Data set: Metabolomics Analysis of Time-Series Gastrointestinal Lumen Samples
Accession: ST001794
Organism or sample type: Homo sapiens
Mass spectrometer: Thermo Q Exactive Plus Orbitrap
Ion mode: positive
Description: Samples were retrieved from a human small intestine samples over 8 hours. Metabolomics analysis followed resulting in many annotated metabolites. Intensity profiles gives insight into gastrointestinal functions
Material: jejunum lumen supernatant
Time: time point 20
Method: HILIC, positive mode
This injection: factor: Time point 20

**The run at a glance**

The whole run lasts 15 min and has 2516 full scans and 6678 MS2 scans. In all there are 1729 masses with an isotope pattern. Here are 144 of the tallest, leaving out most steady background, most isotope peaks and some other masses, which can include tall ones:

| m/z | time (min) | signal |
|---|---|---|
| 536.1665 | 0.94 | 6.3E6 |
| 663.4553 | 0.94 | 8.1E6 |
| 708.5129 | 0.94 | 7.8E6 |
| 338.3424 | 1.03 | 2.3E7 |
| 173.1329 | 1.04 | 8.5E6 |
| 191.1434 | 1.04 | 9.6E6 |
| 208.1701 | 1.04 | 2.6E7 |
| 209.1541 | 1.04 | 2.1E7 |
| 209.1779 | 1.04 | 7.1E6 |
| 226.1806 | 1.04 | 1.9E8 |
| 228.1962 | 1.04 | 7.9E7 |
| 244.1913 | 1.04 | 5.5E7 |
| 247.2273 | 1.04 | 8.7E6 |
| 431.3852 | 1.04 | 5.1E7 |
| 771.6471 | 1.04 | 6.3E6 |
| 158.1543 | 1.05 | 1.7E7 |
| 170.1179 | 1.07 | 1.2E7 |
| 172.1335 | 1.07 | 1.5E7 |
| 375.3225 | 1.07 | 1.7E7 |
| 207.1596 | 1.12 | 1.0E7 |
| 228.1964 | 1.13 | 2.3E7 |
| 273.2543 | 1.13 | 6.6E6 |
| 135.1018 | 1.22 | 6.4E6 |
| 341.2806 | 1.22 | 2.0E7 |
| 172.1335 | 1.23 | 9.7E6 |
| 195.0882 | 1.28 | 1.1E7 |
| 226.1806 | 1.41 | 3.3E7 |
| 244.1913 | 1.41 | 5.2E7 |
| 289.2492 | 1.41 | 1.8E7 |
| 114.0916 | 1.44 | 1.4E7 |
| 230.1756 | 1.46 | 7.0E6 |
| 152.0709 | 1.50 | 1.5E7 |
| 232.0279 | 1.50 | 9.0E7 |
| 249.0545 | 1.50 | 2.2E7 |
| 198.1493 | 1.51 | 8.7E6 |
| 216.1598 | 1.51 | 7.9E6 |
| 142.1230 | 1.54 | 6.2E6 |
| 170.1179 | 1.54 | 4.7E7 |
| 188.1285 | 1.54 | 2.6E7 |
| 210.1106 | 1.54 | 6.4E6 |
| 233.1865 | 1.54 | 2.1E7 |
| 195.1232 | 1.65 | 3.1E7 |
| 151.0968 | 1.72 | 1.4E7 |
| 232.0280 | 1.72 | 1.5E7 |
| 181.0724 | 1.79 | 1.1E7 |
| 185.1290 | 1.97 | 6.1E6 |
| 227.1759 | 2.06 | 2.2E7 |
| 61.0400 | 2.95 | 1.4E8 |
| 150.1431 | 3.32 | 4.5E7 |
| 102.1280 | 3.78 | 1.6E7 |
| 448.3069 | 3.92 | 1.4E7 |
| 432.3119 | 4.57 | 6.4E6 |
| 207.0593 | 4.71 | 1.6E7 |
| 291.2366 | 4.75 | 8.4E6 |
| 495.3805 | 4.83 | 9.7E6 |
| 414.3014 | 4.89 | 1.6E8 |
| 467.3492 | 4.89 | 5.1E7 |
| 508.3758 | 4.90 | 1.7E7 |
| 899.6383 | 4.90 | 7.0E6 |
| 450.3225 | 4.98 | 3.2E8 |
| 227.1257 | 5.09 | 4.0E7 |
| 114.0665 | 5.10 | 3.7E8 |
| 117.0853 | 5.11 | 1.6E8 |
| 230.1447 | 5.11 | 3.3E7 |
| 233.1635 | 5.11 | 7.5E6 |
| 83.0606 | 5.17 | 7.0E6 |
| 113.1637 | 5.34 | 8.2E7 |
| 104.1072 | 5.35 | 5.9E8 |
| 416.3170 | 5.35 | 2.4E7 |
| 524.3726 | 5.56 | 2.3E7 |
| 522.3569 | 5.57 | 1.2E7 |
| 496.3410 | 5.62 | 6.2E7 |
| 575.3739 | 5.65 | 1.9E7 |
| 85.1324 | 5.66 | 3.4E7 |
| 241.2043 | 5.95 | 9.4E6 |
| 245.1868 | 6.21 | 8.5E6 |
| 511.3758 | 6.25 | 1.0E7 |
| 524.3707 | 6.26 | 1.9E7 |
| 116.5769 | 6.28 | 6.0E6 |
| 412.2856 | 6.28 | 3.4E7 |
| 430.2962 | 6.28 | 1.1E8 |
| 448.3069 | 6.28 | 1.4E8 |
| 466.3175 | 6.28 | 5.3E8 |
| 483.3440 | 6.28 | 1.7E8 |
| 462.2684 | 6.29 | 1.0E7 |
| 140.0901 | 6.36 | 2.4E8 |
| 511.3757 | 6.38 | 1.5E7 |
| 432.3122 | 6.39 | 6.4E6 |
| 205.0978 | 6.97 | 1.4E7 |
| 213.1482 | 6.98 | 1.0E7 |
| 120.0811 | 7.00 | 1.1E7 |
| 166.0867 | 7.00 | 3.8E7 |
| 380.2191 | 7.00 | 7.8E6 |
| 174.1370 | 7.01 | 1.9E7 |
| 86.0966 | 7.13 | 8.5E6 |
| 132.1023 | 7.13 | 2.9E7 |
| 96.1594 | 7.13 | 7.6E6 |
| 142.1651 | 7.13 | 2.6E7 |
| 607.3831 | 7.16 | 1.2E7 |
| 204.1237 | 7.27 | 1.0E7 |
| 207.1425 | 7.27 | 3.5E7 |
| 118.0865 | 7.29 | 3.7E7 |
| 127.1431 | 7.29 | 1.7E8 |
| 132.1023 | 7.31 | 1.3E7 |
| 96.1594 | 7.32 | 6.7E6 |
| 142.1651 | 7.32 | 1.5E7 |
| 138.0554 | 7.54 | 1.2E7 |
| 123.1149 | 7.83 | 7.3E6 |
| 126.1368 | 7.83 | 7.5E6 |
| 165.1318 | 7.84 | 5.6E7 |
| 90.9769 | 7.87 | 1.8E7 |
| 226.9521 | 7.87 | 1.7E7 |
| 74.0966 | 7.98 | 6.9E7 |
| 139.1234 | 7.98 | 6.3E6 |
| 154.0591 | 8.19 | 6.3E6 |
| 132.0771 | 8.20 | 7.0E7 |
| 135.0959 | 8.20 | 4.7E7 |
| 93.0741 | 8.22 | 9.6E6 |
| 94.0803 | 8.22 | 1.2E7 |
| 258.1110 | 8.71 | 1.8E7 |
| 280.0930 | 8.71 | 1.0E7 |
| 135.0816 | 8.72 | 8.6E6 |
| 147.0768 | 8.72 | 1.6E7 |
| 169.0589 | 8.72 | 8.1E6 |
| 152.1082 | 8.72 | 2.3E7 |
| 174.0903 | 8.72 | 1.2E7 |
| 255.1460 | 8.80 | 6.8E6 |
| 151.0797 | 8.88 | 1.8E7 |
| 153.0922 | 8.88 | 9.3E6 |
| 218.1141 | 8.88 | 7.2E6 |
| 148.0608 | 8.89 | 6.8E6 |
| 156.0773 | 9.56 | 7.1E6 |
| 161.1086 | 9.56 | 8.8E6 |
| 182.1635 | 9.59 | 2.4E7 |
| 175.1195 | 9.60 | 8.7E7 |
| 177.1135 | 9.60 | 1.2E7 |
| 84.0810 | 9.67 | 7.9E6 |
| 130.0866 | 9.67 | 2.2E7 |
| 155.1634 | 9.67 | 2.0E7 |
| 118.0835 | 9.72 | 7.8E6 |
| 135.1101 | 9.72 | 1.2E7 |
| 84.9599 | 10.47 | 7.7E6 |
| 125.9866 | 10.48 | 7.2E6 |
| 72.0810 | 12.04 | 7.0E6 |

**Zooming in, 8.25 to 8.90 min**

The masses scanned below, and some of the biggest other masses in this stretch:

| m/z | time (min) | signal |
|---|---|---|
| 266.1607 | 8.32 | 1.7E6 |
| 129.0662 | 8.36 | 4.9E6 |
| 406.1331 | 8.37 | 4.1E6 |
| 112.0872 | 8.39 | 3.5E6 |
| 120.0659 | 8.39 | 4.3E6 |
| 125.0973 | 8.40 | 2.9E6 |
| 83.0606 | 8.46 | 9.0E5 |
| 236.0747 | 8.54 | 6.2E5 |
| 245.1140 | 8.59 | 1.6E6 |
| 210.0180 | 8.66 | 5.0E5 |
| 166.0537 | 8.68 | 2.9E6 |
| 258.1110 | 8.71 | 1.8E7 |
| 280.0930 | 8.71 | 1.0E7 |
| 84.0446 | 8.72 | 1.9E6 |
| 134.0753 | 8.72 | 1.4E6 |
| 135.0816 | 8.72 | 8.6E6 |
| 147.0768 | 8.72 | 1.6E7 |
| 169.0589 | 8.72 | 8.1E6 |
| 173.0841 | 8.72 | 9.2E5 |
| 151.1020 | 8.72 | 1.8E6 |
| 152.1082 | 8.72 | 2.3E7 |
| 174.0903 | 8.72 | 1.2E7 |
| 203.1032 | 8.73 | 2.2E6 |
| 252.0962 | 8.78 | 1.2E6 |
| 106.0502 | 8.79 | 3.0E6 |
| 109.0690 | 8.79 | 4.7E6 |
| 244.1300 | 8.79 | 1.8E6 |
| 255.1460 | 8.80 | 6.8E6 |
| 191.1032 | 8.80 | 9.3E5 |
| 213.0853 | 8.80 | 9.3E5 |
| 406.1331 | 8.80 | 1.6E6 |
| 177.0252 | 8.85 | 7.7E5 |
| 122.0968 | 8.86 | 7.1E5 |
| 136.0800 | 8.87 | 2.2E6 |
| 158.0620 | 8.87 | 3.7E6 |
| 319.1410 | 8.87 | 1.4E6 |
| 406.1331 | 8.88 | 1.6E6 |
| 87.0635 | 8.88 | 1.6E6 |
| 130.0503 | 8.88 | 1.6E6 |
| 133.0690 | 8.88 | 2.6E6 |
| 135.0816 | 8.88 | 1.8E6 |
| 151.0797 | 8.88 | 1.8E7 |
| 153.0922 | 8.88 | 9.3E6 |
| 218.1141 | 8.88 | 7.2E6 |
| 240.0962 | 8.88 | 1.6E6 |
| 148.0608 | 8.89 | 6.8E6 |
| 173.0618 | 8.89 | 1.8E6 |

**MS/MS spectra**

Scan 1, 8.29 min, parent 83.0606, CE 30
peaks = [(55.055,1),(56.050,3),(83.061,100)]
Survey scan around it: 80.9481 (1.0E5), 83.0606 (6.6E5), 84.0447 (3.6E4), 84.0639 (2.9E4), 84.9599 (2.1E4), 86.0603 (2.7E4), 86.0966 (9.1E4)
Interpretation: Ion C4H7N2+, likely [M+H]+ of C4H6N2; structure open. Estimated probability 0.93.
Candidates for C4H6N2 [M+H]+, with the chance of each: 0.19 Fomepizole, Cc1cn[nH]c1; 0.05 4-methylimidazole, Cc1cnc[nH]1; 0.04 N-methylpyrazole, Cn1cccn1; 0.03 5-methyl-1H-pyrazole, Cc1ccn[nH]1; 0.03 1-Methylimidazole, Cn1ccnc1; 0.66 not listed
Annotated peaks: m/z 56.050 C3H6N+ (loss of HCN); m/z 83.061 precursor

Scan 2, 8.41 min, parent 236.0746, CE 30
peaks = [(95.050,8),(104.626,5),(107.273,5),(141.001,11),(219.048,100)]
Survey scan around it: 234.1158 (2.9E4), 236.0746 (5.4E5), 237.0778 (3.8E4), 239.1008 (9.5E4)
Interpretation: Diphenylsulfone, O=S(=O)(c1ccccc1)c1ccccc1; C12H10O2S, [M+NH4]+. No standard was run. Estimated probability 0.95. Likely class: Benzene and substituted derivatives.
Candidates for C12H10O2S [M+NH4]+, with the chance of each: 0.95 Diphenylsulfone, O=S(=O)(c1ccccc1)c1ccccc1; 0.05 not listed
Annotated peaks: m/z 95.050 C6H7O+ (loss of C6H7NOS); m/z 141.001 C6H5O2S+ from *S(=O)(=O)c1ccccc1; m/z 219.048 C12H11O2S+ (loss of NH3)

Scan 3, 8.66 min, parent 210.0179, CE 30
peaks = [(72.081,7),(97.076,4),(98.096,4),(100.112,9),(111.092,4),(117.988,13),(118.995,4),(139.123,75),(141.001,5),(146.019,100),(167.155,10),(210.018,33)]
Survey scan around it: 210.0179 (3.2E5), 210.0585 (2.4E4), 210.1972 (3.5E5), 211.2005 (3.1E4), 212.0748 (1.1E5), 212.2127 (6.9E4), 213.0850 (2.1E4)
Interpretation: No annotation. The spectrum may be mixed.

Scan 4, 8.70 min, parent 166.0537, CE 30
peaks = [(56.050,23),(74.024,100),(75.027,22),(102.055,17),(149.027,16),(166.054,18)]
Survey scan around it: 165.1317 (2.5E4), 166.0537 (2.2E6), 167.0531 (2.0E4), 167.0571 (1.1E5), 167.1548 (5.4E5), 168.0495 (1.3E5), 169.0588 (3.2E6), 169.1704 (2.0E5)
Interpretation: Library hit: Methionine sulfoxide; C5H11NO3S; [M+H]+; CS(=O)CCC(N)C(=O)O. Belongs to Carboxylic acids and derivatives.
Annotated peaks: m/z 56.050 C3H6N+ (loss of C2H6O3S); m/z 74.024 C2H4NO2+ (loss of C3H8OS); m/z 102.055 C4H8NO2+ from *CCC(N)C(=O)O; m/z 149.027 C5H9O3S+ (loss of NH3); m/z 166.054 precursor

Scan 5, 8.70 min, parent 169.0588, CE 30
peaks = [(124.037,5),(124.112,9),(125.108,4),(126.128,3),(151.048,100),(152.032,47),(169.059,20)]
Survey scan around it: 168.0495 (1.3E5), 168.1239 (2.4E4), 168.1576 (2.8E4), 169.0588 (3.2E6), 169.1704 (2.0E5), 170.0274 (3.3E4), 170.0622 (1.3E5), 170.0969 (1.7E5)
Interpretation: [M+Na]+ of C5H10N2O3, probably Glutamine, NC(=O)CCC(N)C(=O)O. Estimated probability 0.86. Likely class: Carboxylic acids and derivatives.
Candidates for C5H10N2O3 [M+Na]+, with the chance of each: 0.86 Glutamine, NC(=O)CCC(N)C(=O)O; 0.03 Isoglutamine, NC(=O)C(N)CCC(=O)O; 0.11 not listed
Annotated peaks: m/z 124.037 C4H7NNaO2+ (loss of CH3NO); m/z 151.048 C5H8N2NaO2+ (loss of H2O); m/z 152.032 C5H7NNaO3+ (loss of NH3); m/z 169.059 precursor

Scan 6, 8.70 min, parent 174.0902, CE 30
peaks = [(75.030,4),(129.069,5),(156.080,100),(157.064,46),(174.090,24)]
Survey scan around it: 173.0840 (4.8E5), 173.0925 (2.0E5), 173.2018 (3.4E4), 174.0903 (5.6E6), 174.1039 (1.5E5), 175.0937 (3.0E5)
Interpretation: Mass differences fit NH3 to 157.064, H2O to 156.080.

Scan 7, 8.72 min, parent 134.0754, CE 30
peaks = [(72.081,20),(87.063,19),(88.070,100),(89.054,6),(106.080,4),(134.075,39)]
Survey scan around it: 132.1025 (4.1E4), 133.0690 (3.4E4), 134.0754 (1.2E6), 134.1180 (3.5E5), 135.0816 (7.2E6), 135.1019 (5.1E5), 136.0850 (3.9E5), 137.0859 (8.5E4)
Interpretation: Mass differences fit CH2O2 to 88.070. Low-mass fragments fit 72.081 C4H10N+.

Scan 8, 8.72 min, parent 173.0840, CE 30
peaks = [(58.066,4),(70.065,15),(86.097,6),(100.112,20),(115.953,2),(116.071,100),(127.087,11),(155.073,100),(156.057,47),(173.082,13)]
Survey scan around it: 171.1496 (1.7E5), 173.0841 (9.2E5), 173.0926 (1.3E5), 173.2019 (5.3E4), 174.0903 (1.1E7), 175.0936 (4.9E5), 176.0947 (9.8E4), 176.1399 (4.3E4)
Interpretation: Mass differences fit NH3 to 156.057, H2O to 155.073. Low-mass fragments fit 86.097 C5H12N+, 70.065 C4H8N+.

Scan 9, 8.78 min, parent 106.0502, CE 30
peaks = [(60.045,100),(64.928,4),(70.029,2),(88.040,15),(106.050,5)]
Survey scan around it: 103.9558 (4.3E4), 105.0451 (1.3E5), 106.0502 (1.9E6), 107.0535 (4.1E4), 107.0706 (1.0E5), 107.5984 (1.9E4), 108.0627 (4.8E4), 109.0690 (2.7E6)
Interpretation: [M+H]+ of C3H7NO3, probably SERINE, NC(CO)C(=O)O. Estimated probability 0.82. Likely class: Carboxylic acids and derivatives.
Candidates for C3H7NO3 [M+H]+, with the chance of each: 0.82 SERINE, NC(CO)C(=O)O; 0.18 not listed
Annotated peaks: m/z 60.045 C2H6NO+ (loss of CH2O2); m/z 88.040 C3H6NO2+ (loss of H2O); m/z 106.050 precursor

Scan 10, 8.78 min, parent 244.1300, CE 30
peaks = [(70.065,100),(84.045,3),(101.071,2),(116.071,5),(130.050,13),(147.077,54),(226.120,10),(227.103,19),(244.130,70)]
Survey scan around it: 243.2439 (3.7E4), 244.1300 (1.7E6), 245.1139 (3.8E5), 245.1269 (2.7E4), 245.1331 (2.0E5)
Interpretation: [M+H]+ of C10H17N3O4; probably Pro-Gln, NC(=O)CCC(NC(=O)C1CCCN1)C(=O)O or a near isomer. Estimated probability 0.84. Likely class: Carboxylic acids and derivatives.
Annotated peaks: m/z 70.065 C4H8N+ (loss of C6H10N2O4); m/z 116.071 C5H10NO2+ (loss of C5H8N2O2); m/z 130.050 C5H8NO3+ (loss of C5H10N2O); m/z 147.077 C5H11N2O3+ (loss of C5H7NO); m/z 226.120 C10H16N3O3+ (loss of H2O); m/z 227.103 C10H15N2O4+ (loss of NH3); m/z 244.130 precursor

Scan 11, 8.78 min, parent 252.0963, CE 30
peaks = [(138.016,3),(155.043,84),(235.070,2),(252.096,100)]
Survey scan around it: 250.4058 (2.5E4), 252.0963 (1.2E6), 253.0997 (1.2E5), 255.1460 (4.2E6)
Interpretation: [M+Na]+ of C9H15N3O4; probably prolylasparagine, NC(=O)CC(NC(=O)C1CCCN1)C(=O)O or a near isomer. Estimated probability 0.75.
Annotated peaks: m/z 155.043 C4H8N2NaO3+ (loss of C5H7NO); m/z 252.096 precursor

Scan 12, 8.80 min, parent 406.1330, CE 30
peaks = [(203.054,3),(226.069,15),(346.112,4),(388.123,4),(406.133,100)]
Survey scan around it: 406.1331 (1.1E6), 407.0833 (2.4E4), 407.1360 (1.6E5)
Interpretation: Ion C14H25NNaO11+, likely [M+Na]+ of C14H25NO11; structure open. Estimated probability 1.00. Likely class: Organooxygen compounds.
Candidates for C14H25NO11 [M+Na]+, with the chance of each: 0.11 CC(=O)NC1C(OC(C(O)CO)C(O)C(O)C=O)OC(CO)C(O)C1O; 0.04 Glycan Lacto-N-biose, CC(=O)NC1C(O)OC(CO)C(O)C1OC1OC(CO)C(O)C(O)C1O; 0.03 CC(=O)NC1C(OCC(O)C(O)C(O)C(O)C=O)OC(CO)C(O)C1O; 0.82 not listed
Annotated peaks: m/z 203.054 C6H12NaO6+; m/z 226.069 C8H13NNaO5+ (loss of C6H12O6); m/z 346.112 C12H21NNaO9+ (loss of C2H4O2); m/z 388.123 C14H23NNaO10+ (loss of H2O); m/z 406.133 precursor

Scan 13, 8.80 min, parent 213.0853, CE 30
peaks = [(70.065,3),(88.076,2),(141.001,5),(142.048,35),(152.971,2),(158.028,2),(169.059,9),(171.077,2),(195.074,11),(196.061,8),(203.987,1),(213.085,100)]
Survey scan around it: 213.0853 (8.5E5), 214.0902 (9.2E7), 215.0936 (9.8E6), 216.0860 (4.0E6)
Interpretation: Mass differences fit H2O to 195.074. Low-mass fragments fit 171.077 C7H11N2O3+, 88.076 C4H10NO+, 70.065 C4H8N+.

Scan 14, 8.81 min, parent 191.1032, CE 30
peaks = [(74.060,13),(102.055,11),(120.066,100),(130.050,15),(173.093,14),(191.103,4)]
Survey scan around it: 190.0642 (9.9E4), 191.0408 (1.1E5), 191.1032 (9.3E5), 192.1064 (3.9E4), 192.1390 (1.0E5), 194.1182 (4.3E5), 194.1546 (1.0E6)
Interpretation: [M+H]+ of C7H14N2O4; a weak lead is alanyl-threonine, CC(N)C(=O)NC(C(=O)O)C(C)O or something close to it. Estimated probability 0.53. Likely class: Carboxylic acids and derivatives.
Annotated peaks: m/z 74.060 C3H8NO+ (loss of C4H7NO3); m/z 102.055 C4H8NO2+ (loss of C3H7NO2); m/z 120.066 C4H10NO3+ (loss of C3H5NO); m/z 130.050 C5H8NO3+ (loss of C2H7NO); m/z 173.093 C7H13N2O3+ (loss of H2O); m/z 191.103 precursor

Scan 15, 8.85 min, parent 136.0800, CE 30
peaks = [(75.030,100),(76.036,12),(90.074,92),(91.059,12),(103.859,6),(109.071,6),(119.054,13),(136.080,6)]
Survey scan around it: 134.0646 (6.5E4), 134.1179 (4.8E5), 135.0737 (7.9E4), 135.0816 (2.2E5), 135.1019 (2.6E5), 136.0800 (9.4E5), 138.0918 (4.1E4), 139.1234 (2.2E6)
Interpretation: Mass differences fit NH3 to 119.054, CH3NO to 91.059, CH2O2 to 90.074.

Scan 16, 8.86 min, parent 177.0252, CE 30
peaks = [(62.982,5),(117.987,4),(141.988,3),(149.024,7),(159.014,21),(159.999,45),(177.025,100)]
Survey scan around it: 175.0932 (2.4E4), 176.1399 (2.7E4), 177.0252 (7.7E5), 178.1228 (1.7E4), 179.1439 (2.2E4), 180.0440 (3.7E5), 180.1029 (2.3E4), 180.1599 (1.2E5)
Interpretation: Mass differences fit NH3 to 159.999, H2O to 159.014.

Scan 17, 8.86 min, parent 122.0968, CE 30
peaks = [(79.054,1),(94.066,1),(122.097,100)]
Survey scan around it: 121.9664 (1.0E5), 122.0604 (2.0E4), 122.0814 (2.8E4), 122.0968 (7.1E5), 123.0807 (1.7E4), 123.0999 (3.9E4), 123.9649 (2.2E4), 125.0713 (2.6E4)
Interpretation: The ion is C8H12N+. A better scan would help confirm this. Estimated probability 0.97.
Annotated peaks: m/z 79.054 C6H7+ (loss of C2H5N); m/z 94.066 C6H8N+ (loss of C2H4); m/z 122.097 precursor

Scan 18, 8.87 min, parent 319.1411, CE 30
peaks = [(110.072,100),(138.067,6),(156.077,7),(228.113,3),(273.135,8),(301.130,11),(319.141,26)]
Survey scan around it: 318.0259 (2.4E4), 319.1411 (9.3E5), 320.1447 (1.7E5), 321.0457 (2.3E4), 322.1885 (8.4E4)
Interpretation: [M+H]+ of C15H18N4O4; a weak lead is histidyltyrosine, NC(Cc1cnc[nH]1)C(=O)NC(Cc1ccc(O)cc1)C(=O)O or something close to it. Estimated probability 0.52. Likely class: Carboxylic acids and derivatives.
Candidates for C15H18N4O4 [M+H]+, with the chance of each: 0.35 histidyltyrosine, NC(Cc1cnc[nH]1)C(=O)NC(Cc1ccc(O)cc1)C(=O)O; 0.65 not listed
Annotated peaks: m/z 110.072 C5H8N3+; m/z 138.067 C6H8N3O+ (loss of C9H11NO3); m/z 156.077 C6H10N3O2+ (loss of C9H9NO2); m/z 273.135 C14H17N4O2+ (loss of CH2O2); m/z 301.130 C15H17N4O3+ (loss of H2O); m/z 319.141 precursor

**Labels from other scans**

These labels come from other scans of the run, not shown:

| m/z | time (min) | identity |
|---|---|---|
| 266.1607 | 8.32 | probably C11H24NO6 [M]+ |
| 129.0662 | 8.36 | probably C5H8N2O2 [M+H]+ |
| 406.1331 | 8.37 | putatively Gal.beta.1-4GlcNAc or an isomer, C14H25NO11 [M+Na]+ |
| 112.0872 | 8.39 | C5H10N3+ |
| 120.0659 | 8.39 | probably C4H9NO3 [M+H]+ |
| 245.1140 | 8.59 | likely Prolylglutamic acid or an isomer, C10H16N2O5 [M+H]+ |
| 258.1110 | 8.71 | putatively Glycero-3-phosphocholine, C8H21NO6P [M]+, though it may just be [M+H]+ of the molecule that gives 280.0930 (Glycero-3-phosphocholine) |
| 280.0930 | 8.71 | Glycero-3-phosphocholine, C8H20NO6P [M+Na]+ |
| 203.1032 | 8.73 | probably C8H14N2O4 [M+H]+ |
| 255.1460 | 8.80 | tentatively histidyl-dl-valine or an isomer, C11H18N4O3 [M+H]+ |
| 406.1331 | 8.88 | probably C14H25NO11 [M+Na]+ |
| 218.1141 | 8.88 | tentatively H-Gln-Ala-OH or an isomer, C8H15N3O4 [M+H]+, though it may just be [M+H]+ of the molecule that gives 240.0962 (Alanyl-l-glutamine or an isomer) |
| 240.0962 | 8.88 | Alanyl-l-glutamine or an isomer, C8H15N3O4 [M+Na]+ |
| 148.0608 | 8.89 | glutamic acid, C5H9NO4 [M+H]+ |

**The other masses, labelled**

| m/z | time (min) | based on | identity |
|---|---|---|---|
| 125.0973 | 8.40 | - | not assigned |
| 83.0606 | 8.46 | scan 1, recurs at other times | probably C4H6N2 [M+H]+ (perhaps background, or a peak's tail) |
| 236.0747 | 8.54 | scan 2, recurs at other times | Diphenylsulfone, C12H10O2S [M+NH4]+, usually a lab contaminant (perhaps background, or a peak's tail) |
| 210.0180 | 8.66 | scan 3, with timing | probably [M+2Na-H]+ of the molecule that gives 166.0537 (putatively Methionine sulfoxide) |
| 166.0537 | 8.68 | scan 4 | putatively Methionine sulfoxide, C5H11NO3S [M+H]+ |
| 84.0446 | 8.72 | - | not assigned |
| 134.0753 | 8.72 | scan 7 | not assigned |
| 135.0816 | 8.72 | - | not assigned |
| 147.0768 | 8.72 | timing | probably [M+H]+ of the molecule that gives 169.0589 (likely Glutamine) |
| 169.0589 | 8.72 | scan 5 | likely Glutamine, C5H10N2O3 [M+Na]+ |
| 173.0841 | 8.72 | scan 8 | not assigned |
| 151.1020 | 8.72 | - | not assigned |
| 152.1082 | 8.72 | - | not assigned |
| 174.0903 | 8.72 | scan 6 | not assigned |
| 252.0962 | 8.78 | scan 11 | likely prolylasparagine or an isomer, C9H15N3O4 [M+Na]+ |
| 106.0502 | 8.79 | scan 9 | likely SERINE, C3H7NO3 [M+H]+ |
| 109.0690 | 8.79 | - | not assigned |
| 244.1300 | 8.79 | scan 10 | likely Pro-Gln or an isomer, C10H17N3O4 [M+H]+ |
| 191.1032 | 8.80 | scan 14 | tentatively alanyl-threonine or an isomer, C7H14N2O4 [M+H]+ |
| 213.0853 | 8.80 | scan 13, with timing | probably [M+Na]+ of the molecule that gives 191.1032 (tentatively alanyl-threonine or an isomer) |
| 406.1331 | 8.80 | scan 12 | probably C14H25NO11 [M+Na]+ |
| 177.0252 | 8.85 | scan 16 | not assigned |
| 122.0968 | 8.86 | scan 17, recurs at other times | probably C8H12N+ (perhaps background, or a peak's tail) |
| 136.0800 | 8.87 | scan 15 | not assigned |
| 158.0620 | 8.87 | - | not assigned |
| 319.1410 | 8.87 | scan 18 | tentatively histidyltyrosine or an isomer, C15H18N4O4 [M+H]+ |
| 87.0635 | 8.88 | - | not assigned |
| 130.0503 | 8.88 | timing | probably [M+H-H2O]+ of the molecule that gives 148.0608 (glutamic acid) |
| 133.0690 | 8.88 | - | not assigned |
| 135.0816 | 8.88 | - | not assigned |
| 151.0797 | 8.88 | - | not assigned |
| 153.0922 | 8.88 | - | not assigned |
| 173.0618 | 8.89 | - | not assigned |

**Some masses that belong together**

- At 8.68 min, 2 masses probably come from one molecule, putatively Methionine sulfoxide (C5H11NO3S): 166.0537 [M+H]+ and 210.0180 [M+2Na-H]+.
- At 8.72 min, 2 masses probably come from one molecule, likely Glutamine (C5H10N2O3): 169.0589 [M+Na]+ and 147.0768 [M+H]+.
- At 8.80 min, 2 masses probably come from one molecule, tentatively alanyl-threonine or an isomer (C7H14N2O4): 191.1032 [M+H]+ and 213.0853 [M+Na]+.
- At 8.89 min, 2 masses probably come from one molecule, glutamic acid (C5H9NO4): 148.0608 [M+H]+ and 130.0503 [M+H-H2O]+.